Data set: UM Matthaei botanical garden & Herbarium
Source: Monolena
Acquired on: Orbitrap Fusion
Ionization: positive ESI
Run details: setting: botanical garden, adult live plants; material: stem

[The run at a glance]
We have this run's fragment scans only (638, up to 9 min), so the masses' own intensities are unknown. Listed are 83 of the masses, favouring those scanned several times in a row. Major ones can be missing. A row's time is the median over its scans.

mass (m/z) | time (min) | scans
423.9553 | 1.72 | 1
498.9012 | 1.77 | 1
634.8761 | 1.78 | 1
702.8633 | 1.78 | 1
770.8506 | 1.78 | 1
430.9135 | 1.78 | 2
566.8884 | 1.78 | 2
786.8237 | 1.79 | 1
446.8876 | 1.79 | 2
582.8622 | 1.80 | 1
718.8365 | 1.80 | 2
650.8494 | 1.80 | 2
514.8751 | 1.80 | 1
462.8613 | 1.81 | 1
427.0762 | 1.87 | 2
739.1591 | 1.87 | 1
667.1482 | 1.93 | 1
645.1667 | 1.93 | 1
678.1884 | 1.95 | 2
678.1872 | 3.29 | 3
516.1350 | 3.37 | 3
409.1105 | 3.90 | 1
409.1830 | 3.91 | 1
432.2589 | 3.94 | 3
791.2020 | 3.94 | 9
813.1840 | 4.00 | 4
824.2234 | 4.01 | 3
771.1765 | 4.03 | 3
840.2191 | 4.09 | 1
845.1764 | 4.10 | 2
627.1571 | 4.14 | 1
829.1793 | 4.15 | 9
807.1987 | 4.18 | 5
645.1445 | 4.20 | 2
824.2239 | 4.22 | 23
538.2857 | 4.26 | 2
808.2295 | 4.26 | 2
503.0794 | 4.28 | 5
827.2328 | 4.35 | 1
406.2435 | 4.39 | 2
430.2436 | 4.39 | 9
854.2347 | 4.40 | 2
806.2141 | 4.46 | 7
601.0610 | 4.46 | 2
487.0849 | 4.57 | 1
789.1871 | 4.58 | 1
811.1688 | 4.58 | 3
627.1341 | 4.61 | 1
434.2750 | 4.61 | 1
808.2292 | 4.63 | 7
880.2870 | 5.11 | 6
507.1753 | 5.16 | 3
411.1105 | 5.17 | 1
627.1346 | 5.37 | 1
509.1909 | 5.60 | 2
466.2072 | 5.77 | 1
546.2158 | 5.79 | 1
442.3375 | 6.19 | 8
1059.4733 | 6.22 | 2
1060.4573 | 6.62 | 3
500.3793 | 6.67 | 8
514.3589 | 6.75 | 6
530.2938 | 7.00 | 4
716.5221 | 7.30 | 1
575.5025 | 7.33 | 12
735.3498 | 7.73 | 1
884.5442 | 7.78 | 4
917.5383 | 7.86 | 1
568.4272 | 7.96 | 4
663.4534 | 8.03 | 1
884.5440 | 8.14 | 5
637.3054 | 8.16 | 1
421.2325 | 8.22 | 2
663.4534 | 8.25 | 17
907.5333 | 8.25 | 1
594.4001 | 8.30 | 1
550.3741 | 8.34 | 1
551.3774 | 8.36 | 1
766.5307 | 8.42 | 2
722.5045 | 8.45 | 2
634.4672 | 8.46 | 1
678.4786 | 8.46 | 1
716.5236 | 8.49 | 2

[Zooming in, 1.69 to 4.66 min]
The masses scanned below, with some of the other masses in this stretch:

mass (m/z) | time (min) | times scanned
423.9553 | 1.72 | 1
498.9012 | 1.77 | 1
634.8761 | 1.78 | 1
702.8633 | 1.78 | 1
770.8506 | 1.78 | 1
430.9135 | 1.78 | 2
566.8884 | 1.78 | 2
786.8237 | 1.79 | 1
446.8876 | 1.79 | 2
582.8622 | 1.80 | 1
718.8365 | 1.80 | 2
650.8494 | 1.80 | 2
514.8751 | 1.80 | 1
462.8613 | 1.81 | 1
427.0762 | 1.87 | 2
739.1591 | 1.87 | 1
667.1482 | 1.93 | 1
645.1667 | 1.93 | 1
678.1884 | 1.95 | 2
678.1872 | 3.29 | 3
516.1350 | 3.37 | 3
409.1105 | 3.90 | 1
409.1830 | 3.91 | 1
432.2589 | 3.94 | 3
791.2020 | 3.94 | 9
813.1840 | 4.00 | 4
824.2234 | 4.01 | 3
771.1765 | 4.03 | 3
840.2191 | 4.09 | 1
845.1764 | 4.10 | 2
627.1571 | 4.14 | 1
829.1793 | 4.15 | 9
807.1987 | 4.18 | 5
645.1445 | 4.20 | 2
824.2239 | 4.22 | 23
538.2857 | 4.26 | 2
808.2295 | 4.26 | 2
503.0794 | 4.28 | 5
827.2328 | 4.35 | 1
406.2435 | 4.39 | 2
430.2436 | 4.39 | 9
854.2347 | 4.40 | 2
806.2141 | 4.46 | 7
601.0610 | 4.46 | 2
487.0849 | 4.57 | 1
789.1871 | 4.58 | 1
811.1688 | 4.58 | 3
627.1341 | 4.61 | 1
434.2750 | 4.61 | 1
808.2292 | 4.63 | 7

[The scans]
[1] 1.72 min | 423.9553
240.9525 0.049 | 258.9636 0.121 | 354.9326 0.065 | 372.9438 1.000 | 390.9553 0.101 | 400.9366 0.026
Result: Likely inorganic or metal-containing ion.

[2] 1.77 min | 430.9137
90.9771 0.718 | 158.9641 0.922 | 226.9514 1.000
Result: Likely salt cluster ion.

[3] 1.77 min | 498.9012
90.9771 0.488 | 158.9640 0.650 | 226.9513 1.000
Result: Likely salt cluster ion.

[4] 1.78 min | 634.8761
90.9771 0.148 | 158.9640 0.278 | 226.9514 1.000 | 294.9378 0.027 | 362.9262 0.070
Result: Likely salt cluster ion.

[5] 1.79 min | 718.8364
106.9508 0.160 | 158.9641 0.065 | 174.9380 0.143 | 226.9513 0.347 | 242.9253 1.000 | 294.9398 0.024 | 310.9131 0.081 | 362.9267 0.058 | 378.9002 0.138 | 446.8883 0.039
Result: Probably not a sample metabolite as such: salt cluster ion, C10H10O20Na10K+.

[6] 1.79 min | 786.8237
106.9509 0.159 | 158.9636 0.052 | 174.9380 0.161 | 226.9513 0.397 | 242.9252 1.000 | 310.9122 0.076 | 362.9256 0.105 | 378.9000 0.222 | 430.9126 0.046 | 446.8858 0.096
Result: Probably not a sample metabolite as such: salt cluster ion, C11H7O18F6Na9K+.

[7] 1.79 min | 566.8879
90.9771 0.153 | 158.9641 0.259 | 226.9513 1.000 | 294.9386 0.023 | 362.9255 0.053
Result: Likely salt cluster ion.

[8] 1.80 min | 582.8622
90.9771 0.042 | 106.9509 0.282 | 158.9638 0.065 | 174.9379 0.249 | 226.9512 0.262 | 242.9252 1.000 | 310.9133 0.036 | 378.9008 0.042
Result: Likely inorganic or metal-containing ion.

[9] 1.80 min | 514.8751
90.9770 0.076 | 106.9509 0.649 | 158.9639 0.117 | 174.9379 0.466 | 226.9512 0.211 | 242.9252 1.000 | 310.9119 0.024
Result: Likely inorganic or metal-containing ion.

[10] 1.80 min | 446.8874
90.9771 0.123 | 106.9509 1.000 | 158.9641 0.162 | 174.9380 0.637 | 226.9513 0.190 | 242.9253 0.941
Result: Likely inorganic or metal-containing ion.

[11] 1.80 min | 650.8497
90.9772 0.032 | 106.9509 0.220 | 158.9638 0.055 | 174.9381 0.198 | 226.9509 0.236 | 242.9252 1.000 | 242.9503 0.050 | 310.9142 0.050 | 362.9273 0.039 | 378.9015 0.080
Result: Likely inorganic or metal-containing ion.

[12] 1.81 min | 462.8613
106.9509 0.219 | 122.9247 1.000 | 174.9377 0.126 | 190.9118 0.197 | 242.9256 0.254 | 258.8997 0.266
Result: Likely inorganic or metal-containing ion.

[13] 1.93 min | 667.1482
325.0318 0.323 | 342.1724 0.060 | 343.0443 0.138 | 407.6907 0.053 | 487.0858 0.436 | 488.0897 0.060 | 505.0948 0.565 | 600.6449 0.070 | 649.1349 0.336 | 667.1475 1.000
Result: C27H32NaO18+; most likely C27H32O18 as [M+Na]+. No structure assigned.
Candidates for C27H32O18 [M+Na]+, with the chance of each:
  23% O=C(C=Cc1ccc(O)cc1)C1C(=O)C(OC2OC(CO)C(O)C(O)C2O)C(=O)C(O)(OC2OC(CO)C(O)C(O)C2O)C1=O
  77% something else
Peak formulas, by exact mass:
  m/z 325.0318 C15H10NaO7+
  m/z 487.0858 C21H20NaO12+
  m/z 505.0948 C21H22NaO13+
  m/z 649.1349 C27H30NaO17+
  m/z 667.1475 C27H32NaO18+ (precursor)

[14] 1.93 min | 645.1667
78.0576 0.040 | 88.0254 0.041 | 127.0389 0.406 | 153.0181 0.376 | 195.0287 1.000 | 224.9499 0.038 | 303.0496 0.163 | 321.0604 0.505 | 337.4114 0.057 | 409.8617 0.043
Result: Appears at about the same time as scan 13, and the two masses fit one molecule, C27H32O18, as [M+Na]+ there and [M+H]+ here. So this ion is probably C27H33O18+.
Peak formulas, by exact mass:
  m/z 127.0389 C6H7O3+
  m/z 153.0181 C7H5O4+
  m/z 195.0287 C9H7O5+
  m/z 303.0496 C15H11O7+
  m/z 321.0604 C15H13O8+

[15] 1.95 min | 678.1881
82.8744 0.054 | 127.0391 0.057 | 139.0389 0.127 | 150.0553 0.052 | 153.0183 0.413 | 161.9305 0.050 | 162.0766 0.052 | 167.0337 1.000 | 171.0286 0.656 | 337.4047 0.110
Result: C27H36NO19+; most likely C27H32O19 as [M+NH4]+. No structure assigned. Likely class: Tannins.
Peak formulas, by exact mass:
  m/z 127.0391 C6H7O3+
  m/z 139.0389 C7H7O3+
  m/z 150.0553 C8H8NO2+
  m/z 153.0183 C7H5O4+
  m/z 162.0766 C6H12NO4+
  m/z 167.0337 C8H7O4+
  m/z 171.0286 C7H7O5+

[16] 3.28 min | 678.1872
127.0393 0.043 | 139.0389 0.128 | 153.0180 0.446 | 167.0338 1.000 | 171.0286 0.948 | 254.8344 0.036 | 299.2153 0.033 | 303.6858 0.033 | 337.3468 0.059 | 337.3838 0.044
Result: C27H36NO19+; most likely C27H32O19 as [M+NH4]+. No structure assigned. Likely class: Tannins.
Peak formulas, by exact mass:
  m/z 127.0393 C6H7O3+
  m/z 139.0389 C7H7O3+
  m/z 153.0180 C7H5O4+
  m/z 167.0338 C8H7O4+
  m/z 171.0286 C7H7O5+

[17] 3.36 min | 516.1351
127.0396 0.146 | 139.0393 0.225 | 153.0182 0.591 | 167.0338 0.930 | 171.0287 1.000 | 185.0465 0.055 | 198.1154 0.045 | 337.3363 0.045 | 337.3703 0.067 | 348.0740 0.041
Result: C21H26NO14+; most likely C21H22O14 as [M+NH4]+. No structure assigned.
Peak formulas, by exact mass:
  m/z 127.0396 C6H7O3+
  m/z 139.0393 C7H7O3+
  m/z 153.0182 C7H5O4+
  m/z 167.0338 C8H7O4+
  m/z 171.0287 C7H7O5+

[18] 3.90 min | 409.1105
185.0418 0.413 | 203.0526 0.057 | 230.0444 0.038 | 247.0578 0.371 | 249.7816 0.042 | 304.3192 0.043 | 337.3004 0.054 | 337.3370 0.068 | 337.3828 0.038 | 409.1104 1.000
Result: The ion is C17H22NaO10+. A better scan would help confirm this.
Candidates for C17H22O10 [M+Na]+, with the chance of each:
  6% COOc1ccc(C=CC(=O)OC2OC(CO)C(O)C(O)C2O)cc1OC
  5% Sinapic acid O-glucoside, COc1cc(C=CC(=O)O)cc(OC)c1OC1OC(CO)C(O)C(O)C1O
  4% Sinapoylhexoside, COc1cc(C=CC(=O)OC2OC(CO)C(O)C(O)C2O)cc(OC)c1O
  85% something else
Peak formulas, by exact mass:
  m/z 185.0418 C6H10NaO5+
  m/z 203.0526 C6H12NaO6+
  m/z 247.0578 C11H12NaO5+
  m/z 409.1104 C17H22NaO10+ (precursor)

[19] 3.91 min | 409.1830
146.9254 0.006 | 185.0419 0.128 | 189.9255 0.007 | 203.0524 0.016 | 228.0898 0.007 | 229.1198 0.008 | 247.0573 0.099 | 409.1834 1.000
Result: Best ion formula, uncertain: C19H30NaO8+.
Peak formulas, by exact mass:
  m/z 185.0419 C6H10NaO5+
  m/z 203.0524 C6H12NaO6+
  m/z 229.1198 C13H18NaO2+
  m/z 247.0573 C11H12NaO5+
  m/z 409.1834 C19H30NaO8+ (precursor)

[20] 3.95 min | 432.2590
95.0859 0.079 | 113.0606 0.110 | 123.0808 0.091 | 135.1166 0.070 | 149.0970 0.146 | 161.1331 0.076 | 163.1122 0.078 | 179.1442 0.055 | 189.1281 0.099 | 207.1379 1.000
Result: C21H38NO8+; most likely C21H34O8 as [M+NH4]+. No structure assigned.
Peak formulas, by exact mass:
  m/z 95.0859 C7H11+
  m/z 113.0606 C6H9O2+
  m/z 123.0808 C8H11O+
  m/z 135.1166 C10H15+
  m/z 149.0970 C10H13O+
  m/z 161.1331 C12H17+
  m/z 163.1122 C11H15O+
  m/z 189.1281 C13H17O+
  m/z 207.1379 C13H19O2+

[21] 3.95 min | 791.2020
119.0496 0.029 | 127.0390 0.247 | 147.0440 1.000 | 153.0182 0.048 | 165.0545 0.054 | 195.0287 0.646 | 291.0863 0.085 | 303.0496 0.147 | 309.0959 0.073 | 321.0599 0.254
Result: The ion is C36H39O20+.
Peak formulas, by exact mass:
  m/z 127.0390 C6H7O3+
  m/z 147.0440 C9H7O2+
  m/z 153.0182 C7H5O4+
  m/z 165.0545 C9H9O3+
  m/z 195.0287 C9H7O5+
  m/z 291.0863 C15H15O6+
  m/z 303.0496 C15H11O7+
  m/z 309.0959 C15H17O7+
  m/z 321.0599 C15H13O8+

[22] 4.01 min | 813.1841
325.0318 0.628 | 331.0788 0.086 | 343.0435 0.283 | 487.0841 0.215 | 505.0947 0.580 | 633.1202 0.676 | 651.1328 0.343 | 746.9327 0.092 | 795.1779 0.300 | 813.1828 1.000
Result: C36H38NaO20+; most likely C36H38O20 as [M+Na]+. No structure assigned.
Peak formulas, by exact mass:
  m/z 325.0318 C15H10NaO7+
  m/z 331.0788 C15H16NaO7+
  m/z 487.0841 C21H20NaO12+
  m/z 505.0947 C21H22NaO13+
  m/z 633.1202 C30H26NaO14+
  m/z 651.1328 C30H28NaO15+
  m/z 795.1779 C36H36NaO19+
  m/z 813.1828 C36H38NaO20+ (precursor)

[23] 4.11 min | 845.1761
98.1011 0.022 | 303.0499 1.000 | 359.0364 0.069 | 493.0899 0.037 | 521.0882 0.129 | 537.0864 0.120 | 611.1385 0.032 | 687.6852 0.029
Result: Best ion formula, uncertain: C38H37O22+.
Peak formulas, by exact mass:
  m/z 303.0499 C15H11O7+
  m/z 537.0864 C23H21O15+

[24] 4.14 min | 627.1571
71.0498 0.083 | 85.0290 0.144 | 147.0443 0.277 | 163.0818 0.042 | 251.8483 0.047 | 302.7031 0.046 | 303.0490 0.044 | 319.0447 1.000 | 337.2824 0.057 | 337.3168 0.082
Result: Likely myricetin-3-rutinoside, CC1OC(OCC2OC(Oc3c(-c4cc(O)c(O)c(O)c4)oc4cc(O)cc(O)c4c3=O)C(O)C(O)C2O)C(O)C(O)C1O or a close isomer (C27H30O17, [M+H]+).
Peak formulas, by exact mass:
  m/z 71.0498 C4H7O+
  m/z 85.0290 C4H5O2+
  m/z 147.0443 C9H7O2+
  m/z 303.0490 C15H11O7+
  m/z 319.0447 C15H11O8+

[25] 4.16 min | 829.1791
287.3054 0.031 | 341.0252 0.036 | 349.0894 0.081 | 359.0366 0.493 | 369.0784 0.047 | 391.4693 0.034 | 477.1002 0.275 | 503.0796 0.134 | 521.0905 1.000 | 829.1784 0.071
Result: C36H38NaO21+; most likely C36H38O21 as [M+Na]+. No structure assigned. This ion alone may not settle the call.
Peak formulas, by exact mass:
  m/z 349.0894 C15H18NaO8+
  m/z 359.0366 C15H12NaO9+
  m/z 369.0784 C14H18NaO10+
  m/z 477.1002 C20H22NaO12+
  m/z 503.0796 C21H20NaO13+
  m/z 829.1784 C36H38NaO21+ (precursor)

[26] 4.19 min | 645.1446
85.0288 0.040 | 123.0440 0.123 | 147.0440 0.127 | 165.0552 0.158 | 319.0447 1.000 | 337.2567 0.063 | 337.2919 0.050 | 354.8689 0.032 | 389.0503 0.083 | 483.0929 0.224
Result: C30H29O16+; most likely C30H28O16 as [M+H]+. No structure assigned.
Peak formulas, by exact mass:
  m/z 123.0440 C7H7O2+
  m/z 147.0440 C9H7O2+
  m/z 165.0552 C9H9O3+
  m/z 319.0447 C15H11O8+
  m/z 389.0503 C18H13O10+
  m/z 483.0929 C24H19O11+

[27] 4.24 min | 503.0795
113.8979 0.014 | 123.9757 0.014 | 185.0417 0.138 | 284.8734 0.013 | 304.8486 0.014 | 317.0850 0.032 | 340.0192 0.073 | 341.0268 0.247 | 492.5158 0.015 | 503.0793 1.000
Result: [M+Na]+ of C21H20O13; a weak lead is Myricetin-3-O-galactoside, O=c1c(OC2OC(CO)C(O)C(O)C2O)c(-c2cc(O)c(O)c(O)c2)oc2cc(O)cc(O)c12 or something close to it.
Peak formulas, by exact mass:
  m/z 185.0417 C6H10NaO5+
  m/z 340.0192 C15H9NaO8+•
  m/z 341.0268 C15H10NaO8+
  m/z 503.0793 C21H20NaO13+ (precursor)

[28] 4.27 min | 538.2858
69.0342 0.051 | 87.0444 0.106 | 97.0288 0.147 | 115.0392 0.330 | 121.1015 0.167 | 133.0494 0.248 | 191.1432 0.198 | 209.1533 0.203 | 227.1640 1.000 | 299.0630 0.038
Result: C24H44NO12+; most likely C24H40O12 as [M+NH4]+. No structure assigned.
Peak formulas, by exact mass:
  m/z 69.0342 C4H5O+
  m/z 87.0444 C4H7O2+
  m/z 97.0288 C5H5O2+
  m/z 115.0392 C5H7O3+
  m/z 121.1015 C9H13+
  m/z 133.0494 C5H9O4+
  m/z 191.1432 C13H19O+
  m/z 209.1533 C13H21O2+
  m/z 227.1640 C13H23O3+

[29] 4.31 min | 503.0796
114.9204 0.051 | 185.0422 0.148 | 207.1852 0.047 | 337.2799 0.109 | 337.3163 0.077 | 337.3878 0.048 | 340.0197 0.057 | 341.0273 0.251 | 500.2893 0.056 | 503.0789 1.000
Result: C21H20NaO13+; most likely C21H20O13 as [M+Na]+. No structure assigned.
Candidates for C21H20O13 [M+Na]+, with the chance of each:
  16% Myricetin-3-O-galactoside, O=c1c(OC2OC(CO)C(O)C(O)C2O)c(-c2cc(O)c(O)c(O)c2)oc2cc(O)cc(O)c12
  3% Cannabiscitrin, O=c1c(O)c(-c2cc(O)c(O)c(OC3OC(CO)C(O)C(O)C3O)c2)oc2cc(O)cc(O)c12
  81% something else
Peak formulas, by exact mass:
  m/z 185.0422 C6H10NaO5+
  m/z 340.0197 C15H9NaO8+•
  m/z 341.0273 C15H10NaO8+
  m/z 503.0789 C21H20NaO13+ (precursor)

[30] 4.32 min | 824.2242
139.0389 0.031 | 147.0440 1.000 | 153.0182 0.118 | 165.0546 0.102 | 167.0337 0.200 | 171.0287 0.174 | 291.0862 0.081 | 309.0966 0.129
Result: Comes out with scan 25, and the two masses fit one molecule, C36H38O21, as [M+Na]+ there and [M+NH4]+ here. The ion is then C36H42NO21+.
Peak formulas, by exact mass:
  m/z 147.0440 C9H7O2+
  m/z 153.0182 C7H5O4+
  m/z 165.0546 C9H9O3+
  m/z 167.0337 C8H7O4+
  m/z 171.0287 C7H7O5+
  m/z 291.0862 C15H15O6+
  m/z 309.0966 C15H17O7+

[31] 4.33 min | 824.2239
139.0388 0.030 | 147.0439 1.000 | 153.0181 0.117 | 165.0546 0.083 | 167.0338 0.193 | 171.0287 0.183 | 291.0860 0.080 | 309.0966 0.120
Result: Comes out with scan 25, and together they fit one molecule, C36H38O21, as [M+Na]+ there and [M+NH4]+ here. So this ion is probably C36H42NO21+.
Peak formulas, by exact mass:
  m/z 147.0439 C9H7O2+
  m/z 153.0181 C7H5O4+
  m/z 165.0546 C9H9O3+
  m/z 167.0338 C8H7O4+
  m/z 171.0287 C7H7O5+
  m/z 291.0860 C15H15O6+
  m/z 309.0966 C15H17O7+

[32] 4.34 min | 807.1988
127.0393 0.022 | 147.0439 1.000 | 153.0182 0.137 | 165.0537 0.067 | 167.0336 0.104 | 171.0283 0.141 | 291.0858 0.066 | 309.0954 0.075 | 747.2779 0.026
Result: Appears at about the same time as scan 25, and together they fit one molecule, C36H38O21, as [M+Na]+ there and [M+H]+ here. Without that clue: C34H40NaO21+; most likely C34H40O21 as [M+Na]+. No structure assigned. This ion alone may not settle the call.
Peak formulas, by exact mass:
  m/z 147.0439 C9H7O2+
  m/z 153.0182 C7H5O4+
  m/z 167.0336 C8H7O4+
  m/z 171.0283 C7H7O5+
  m/z 291.0858 C15H15O6+
  m/z 309.0954 C13H18NaO7+

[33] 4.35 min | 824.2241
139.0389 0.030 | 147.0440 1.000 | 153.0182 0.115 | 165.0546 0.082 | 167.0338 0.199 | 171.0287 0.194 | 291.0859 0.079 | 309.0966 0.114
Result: Appears at about the same time as scan 25, and together they fit one molecule, C36H38O21, as [M+Na]+ there and [M+NH4]+ here. The ion is then C36H42NO21+.
Peak formulas, by exact mass:
  m/z 147.0440 C9H7O2+
  m/z 153.0182 C7H5O4+
  m/z 165.0546 C9H9O3+
  m/z 167.0338 C8H7O4+
  m/z 171.0287 C7H7O5+
  m/z 291.0859 C15H15O6+
  m/z 309.0966 C15H17O7+

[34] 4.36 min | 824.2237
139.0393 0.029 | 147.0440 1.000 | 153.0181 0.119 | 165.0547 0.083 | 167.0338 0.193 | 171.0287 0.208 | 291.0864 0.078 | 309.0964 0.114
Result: Comes out with scan 25, and together they fit one molecule, C36H38O21, as [M+Na]+ there and [M+NH4]+ here. So this ion is probably C36H42NO21+.
Peak formulas, by exact mass:
  m/z 147.0440 C9H7O2+
  m/z 153.0181 C7H5O4+
  m/z 165.0547 C9H9O3+
  m/z 167.0338 C8H7O4+
  m/z 171.0287 C7H7O5+
  m/z 291.0864 C15H15O6+
  m/z 309.0964 C15H17O7+

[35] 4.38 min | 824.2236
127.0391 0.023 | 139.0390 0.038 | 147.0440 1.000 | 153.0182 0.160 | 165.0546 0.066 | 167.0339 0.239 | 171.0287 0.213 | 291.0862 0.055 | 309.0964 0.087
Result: This mass peaks at the same time as that of scan 25, and the two masses fit one molecule, C36H38O21, as [M+Na]+ there and [M+NH4]+ here. So this ion is probably C36H42NO21+.
Peak formulas, by exact mass:
  m/z 147.0440 C9H7O2+
  m/z 153.0182 C7H5O4+
  m/z 165.0546 C9H9O3+
  m/z 167.0339 C8H7O4+
  m/z 171.0287 C7H7O5+
  m/z 291.0862 C15H15O6+
  m/z 309.0964 C15H17O7+

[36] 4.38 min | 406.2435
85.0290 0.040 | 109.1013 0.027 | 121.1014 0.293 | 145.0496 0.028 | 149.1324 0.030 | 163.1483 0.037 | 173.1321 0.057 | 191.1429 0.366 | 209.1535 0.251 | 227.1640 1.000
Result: C19H36NO8+; most likely C19H32O8 as [M+NH4]+. No structure assigned.
Peak formulas, by exact mass:
  m/z 85.0290 C4H5O2+
  m/z 121.1014 C9H13+
  m/z 173.1321 C13H17+
  m/z 191.1429 C13H19O+
  m/z 209.1535 C13H21O2+
  m/z 227.1640 C13H23O3+

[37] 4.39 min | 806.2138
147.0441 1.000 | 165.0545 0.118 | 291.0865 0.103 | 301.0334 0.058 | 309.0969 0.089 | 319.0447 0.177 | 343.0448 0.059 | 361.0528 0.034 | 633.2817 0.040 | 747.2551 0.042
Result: C36H40NO20+; most likely C36H36O20 as [M+NH4]+. No structure assigned. Likely class: Flavonoids.
Peak formulas, by exact mass:
  m/z 147.0441 C9H7O2+
  m/z 165.0545 C9H9O3+
  m/z 291.0865 C15H15O6+
  m/z 301.0334 C15H9O7+
  m/z 309.0969 C15H17O7+
  m/z 319.0447 C15H11O8+
  m/z 343.0448 C17H11O8+

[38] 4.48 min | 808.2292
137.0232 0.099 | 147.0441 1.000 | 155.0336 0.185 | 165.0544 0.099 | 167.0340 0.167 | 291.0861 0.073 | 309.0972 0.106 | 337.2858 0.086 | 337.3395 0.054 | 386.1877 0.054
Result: C36H42NO20+; most likely C36H38O20 as [M+NH4]+. No structure assigned.
Peak formulas, by exact mass:
  m/z 137.0232 C7H5O3+
  m/z 147.0441 C9H7O2+
  m/z 155.0336 C7H7O4+
  m/z 165.0544 C9H9O3+
  m/z 167.0340 C8H7O4+
  m/z 291.0861 C15H15O6+
  m/z 309.0972 C15H17O7+

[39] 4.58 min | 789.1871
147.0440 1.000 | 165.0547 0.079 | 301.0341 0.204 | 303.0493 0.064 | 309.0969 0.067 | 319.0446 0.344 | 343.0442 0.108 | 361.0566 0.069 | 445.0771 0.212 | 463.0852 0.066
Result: C36H37O20+; most likely C36H36O20 as [M+H]+. No structure assigned. Likely class: Flavonoids.
Peak formulas, by exact mass:
  m/z 147.0440 C9H7O2+
  m/z 165.0547 C9H9O3+
  m/z 301.0341 C15H9O7+
  m/z 303.0493 C15H11O7+
  m/z 309.0969 C15H17O7+
  m/z 319.0446 C15H11O8+
  m/z 343.0442 C17H11O8+
  m/z 361.0566 C17H13O9+
  m/z 445.0771 C21H17O11+
  m/z 463.0852 C21H19O12+

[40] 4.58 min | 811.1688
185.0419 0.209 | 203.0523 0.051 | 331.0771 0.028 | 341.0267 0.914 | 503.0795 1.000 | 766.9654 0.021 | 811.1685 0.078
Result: Appears at about the same time as scan 39, and together they fit one molecule, C36H36O20, as [M+H]+ there and [M+Na]+ here. So this ion is probably C36H36NaO20+.
Peak formulas, by exact mass:
  m/z 185.0419 C6H10NaO5+
  m/z 203.0523 C6H12NaO6+
  m/z 341.0267 C15H10NaO8+
  m/z 503.0795 C21H20NaO13+
  m/z 811.1685 C36H36NaO20+ (precursor)

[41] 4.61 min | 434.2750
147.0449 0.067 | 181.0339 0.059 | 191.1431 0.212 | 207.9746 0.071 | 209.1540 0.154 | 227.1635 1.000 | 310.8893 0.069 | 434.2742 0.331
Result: C21H40NO8+; most likely C21H36O8 as [M+NH4]+. No structure assigned.
Peak formulas, by exact mass:
  m/z 147.0449 C9H7O2+
  m/z 181.0339 C5H9O7+
  m/z 191.1431 C13H19O+
  m/z 209.1540 C13H21O2+
  m/z 227.1635 C13H23O3+
  m/z 434.2742 C21H40NO8+ (precursor)

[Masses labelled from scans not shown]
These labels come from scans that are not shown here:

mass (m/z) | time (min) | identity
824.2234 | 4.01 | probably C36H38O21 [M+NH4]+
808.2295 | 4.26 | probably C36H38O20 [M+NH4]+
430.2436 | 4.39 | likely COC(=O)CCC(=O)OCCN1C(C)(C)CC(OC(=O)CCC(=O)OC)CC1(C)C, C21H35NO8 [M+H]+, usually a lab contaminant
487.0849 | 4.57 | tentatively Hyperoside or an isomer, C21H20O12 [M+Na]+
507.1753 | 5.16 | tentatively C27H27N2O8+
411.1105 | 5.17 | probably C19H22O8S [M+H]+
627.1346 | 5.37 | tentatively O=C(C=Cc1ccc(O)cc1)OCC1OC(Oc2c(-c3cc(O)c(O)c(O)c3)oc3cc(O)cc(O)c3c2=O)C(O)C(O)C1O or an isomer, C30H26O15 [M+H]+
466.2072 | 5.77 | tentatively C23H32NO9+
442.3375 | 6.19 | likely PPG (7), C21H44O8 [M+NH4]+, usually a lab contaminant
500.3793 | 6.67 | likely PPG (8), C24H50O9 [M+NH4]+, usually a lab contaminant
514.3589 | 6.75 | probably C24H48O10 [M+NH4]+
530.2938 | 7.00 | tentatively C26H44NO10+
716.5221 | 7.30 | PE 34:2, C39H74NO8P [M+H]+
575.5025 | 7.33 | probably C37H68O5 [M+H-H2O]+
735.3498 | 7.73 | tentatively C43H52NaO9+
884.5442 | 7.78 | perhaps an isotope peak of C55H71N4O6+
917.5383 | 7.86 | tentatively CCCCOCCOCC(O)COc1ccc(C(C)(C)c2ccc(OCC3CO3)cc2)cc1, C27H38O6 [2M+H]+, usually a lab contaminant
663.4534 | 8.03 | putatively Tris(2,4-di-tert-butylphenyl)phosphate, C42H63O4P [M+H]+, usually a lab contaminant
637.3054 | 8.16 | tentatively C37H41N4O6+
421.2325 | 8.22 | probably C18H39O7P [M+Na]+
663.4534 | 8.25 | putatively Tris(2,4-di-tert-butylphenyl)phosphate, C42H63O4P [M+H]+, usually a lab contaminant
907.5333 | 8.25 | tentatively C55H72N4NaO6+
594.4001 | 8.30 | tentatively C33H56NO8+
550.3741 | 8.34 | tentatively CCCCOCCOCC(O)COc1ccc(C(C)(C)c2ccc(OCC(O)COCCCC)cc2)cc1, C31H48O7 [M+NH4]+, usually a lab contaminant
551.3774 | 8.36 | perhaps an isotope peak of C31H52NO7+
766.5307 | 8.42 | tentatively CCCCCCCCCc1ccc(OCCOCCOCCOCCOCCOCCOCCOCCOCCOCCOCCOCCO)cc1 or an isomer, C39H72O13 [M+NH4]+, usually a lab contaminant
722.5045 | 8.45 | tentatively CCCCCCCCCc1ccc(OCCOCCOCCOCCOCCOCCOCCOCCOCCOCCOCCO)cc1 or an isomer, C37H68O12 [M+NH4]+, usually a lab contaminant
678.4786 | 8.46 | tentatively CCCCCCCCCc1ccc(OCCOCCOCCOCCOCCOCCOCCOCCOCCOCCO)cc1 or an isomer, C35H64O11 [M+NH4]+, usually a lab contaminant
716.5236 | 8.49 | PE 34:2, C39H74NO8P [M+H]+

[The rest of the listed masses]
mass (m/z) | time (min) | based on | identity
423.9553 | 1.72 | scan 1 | probably an inorganic or metal-containing ion
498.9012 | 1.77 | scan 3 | probably a salt cluster ion
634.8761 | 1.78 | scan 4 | probably a salt cluster ion
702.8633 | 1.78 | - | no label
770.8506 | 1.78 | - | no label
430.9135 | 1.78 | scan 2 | probably a salt cluster ion
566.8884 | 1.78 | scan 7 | probably a salt cluster ion
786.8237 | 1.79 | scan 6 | probably a salt cluster ion
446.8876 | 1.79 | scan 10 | probably an inorganic or metal-containing ion
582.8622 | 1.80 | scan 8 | probably an inorganic or metal-containing ion
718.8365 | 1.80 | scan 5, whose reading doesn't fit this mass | no label
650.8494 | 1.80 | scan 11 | probably an inorganic or metal-containing ion
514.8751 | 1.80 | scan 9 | probably an inorganic or metal-containing ion
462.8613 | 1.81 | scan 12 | probably an inorganic or metal-containing ion
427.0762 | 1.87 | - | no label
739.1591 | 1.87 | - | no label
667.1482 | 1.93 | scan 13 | probably C27H32O18 [M+Na]+
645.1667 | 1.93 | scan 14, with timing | probably [M+H]+ of the molecule that gives 667.1482 (C27H32O18)
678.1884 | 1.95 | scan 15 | probably C27H32O19 [M+NH4]+
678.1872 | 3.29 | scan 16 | probably C27H32O19 [M+NH4]+
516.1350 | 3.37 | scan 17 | probably C21H22O14 [M+NH4]+
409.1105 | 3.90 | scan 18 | probably C17H22NaO10+
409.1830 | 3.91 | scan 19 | tentatively C19H30NaO8+
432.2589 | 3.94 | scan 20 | probably C21H34O8 [M+NH4]+
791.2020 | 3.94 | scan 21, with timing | probably [M+H]+ of the molecule that gives 813.1840 (C36H38O20)
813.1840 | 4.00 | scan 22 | probably C36H38O20 [M+Na]+
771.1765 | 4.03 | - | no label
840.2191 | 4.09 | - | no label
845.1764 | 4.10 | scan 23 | tentatively C38H37O22+
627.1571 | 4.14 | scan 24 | likely myricetin-3-rutinoside or an isomer, C27H30O17 [M+H]+
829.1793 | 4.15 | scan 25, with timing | probably C36H38O21 [M+Na]+, though it may just be [M+2Na-H]+ of the molecule that gives 807.1987 (C34H40O21)
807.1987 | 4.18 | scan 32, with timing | probably C34H40O21 [M+Na]+, though it may just be [M+H]+ of the molecule that gives 824.2239 (C36H38O21)
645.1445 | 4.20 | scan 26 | probably C30H28O16 [M+H]+
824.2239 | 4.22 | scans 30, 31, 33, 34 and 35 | probably C36H38O21 [M+NH4]+
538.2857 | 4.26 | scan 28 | probably C24H40O12 [M+NH4]+
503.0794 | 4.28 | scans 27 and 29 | tentatively Myricetin-3-O-galactoside or an isomer, C21H20O13 [M+Na]+
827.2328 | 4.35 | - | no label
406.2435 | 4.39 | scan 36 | probably C19H32O8 [M+NH4]+
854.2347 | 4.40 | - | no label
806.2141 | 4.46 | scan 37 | probably C36H36O20 [M+NH4]+
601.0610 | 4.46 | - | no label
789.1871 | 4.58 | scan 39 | probably C36H36O20 [M+H]+
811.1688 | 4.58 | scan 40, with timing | probably [M+Na]+ of the molecule that gives 789.1871 (C36H36O20)
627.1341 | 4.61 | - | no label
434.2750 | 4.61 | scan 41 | probably C21H36O8 [M+NH4]+
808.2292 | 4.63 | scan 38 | probably C36H38O20 [M+NH4]+
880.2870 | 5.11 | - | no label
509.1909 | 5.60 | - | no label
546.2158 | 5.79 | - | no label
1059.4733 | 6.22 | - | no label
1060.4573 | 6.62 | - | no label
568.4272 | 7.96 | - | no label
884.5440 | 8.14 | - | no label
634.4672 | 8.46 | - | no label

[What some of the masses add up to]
- At 1.93 min, 2 masses probably come from one molecule, C27H32O18: 667.1482 [M+Na]+ and 645.1667 [M+H]+.
- At 4.00 min, 2 masses probably come from one molecule, C36H38O20: 813.1840 [M+Na]+ and 791.2020 [M+H]+.
- At 4.58 min, 2 masses probably come from one molecule, C36H36O20: 789.1871 [M+H]+ and 811.1688 [M+Na]+.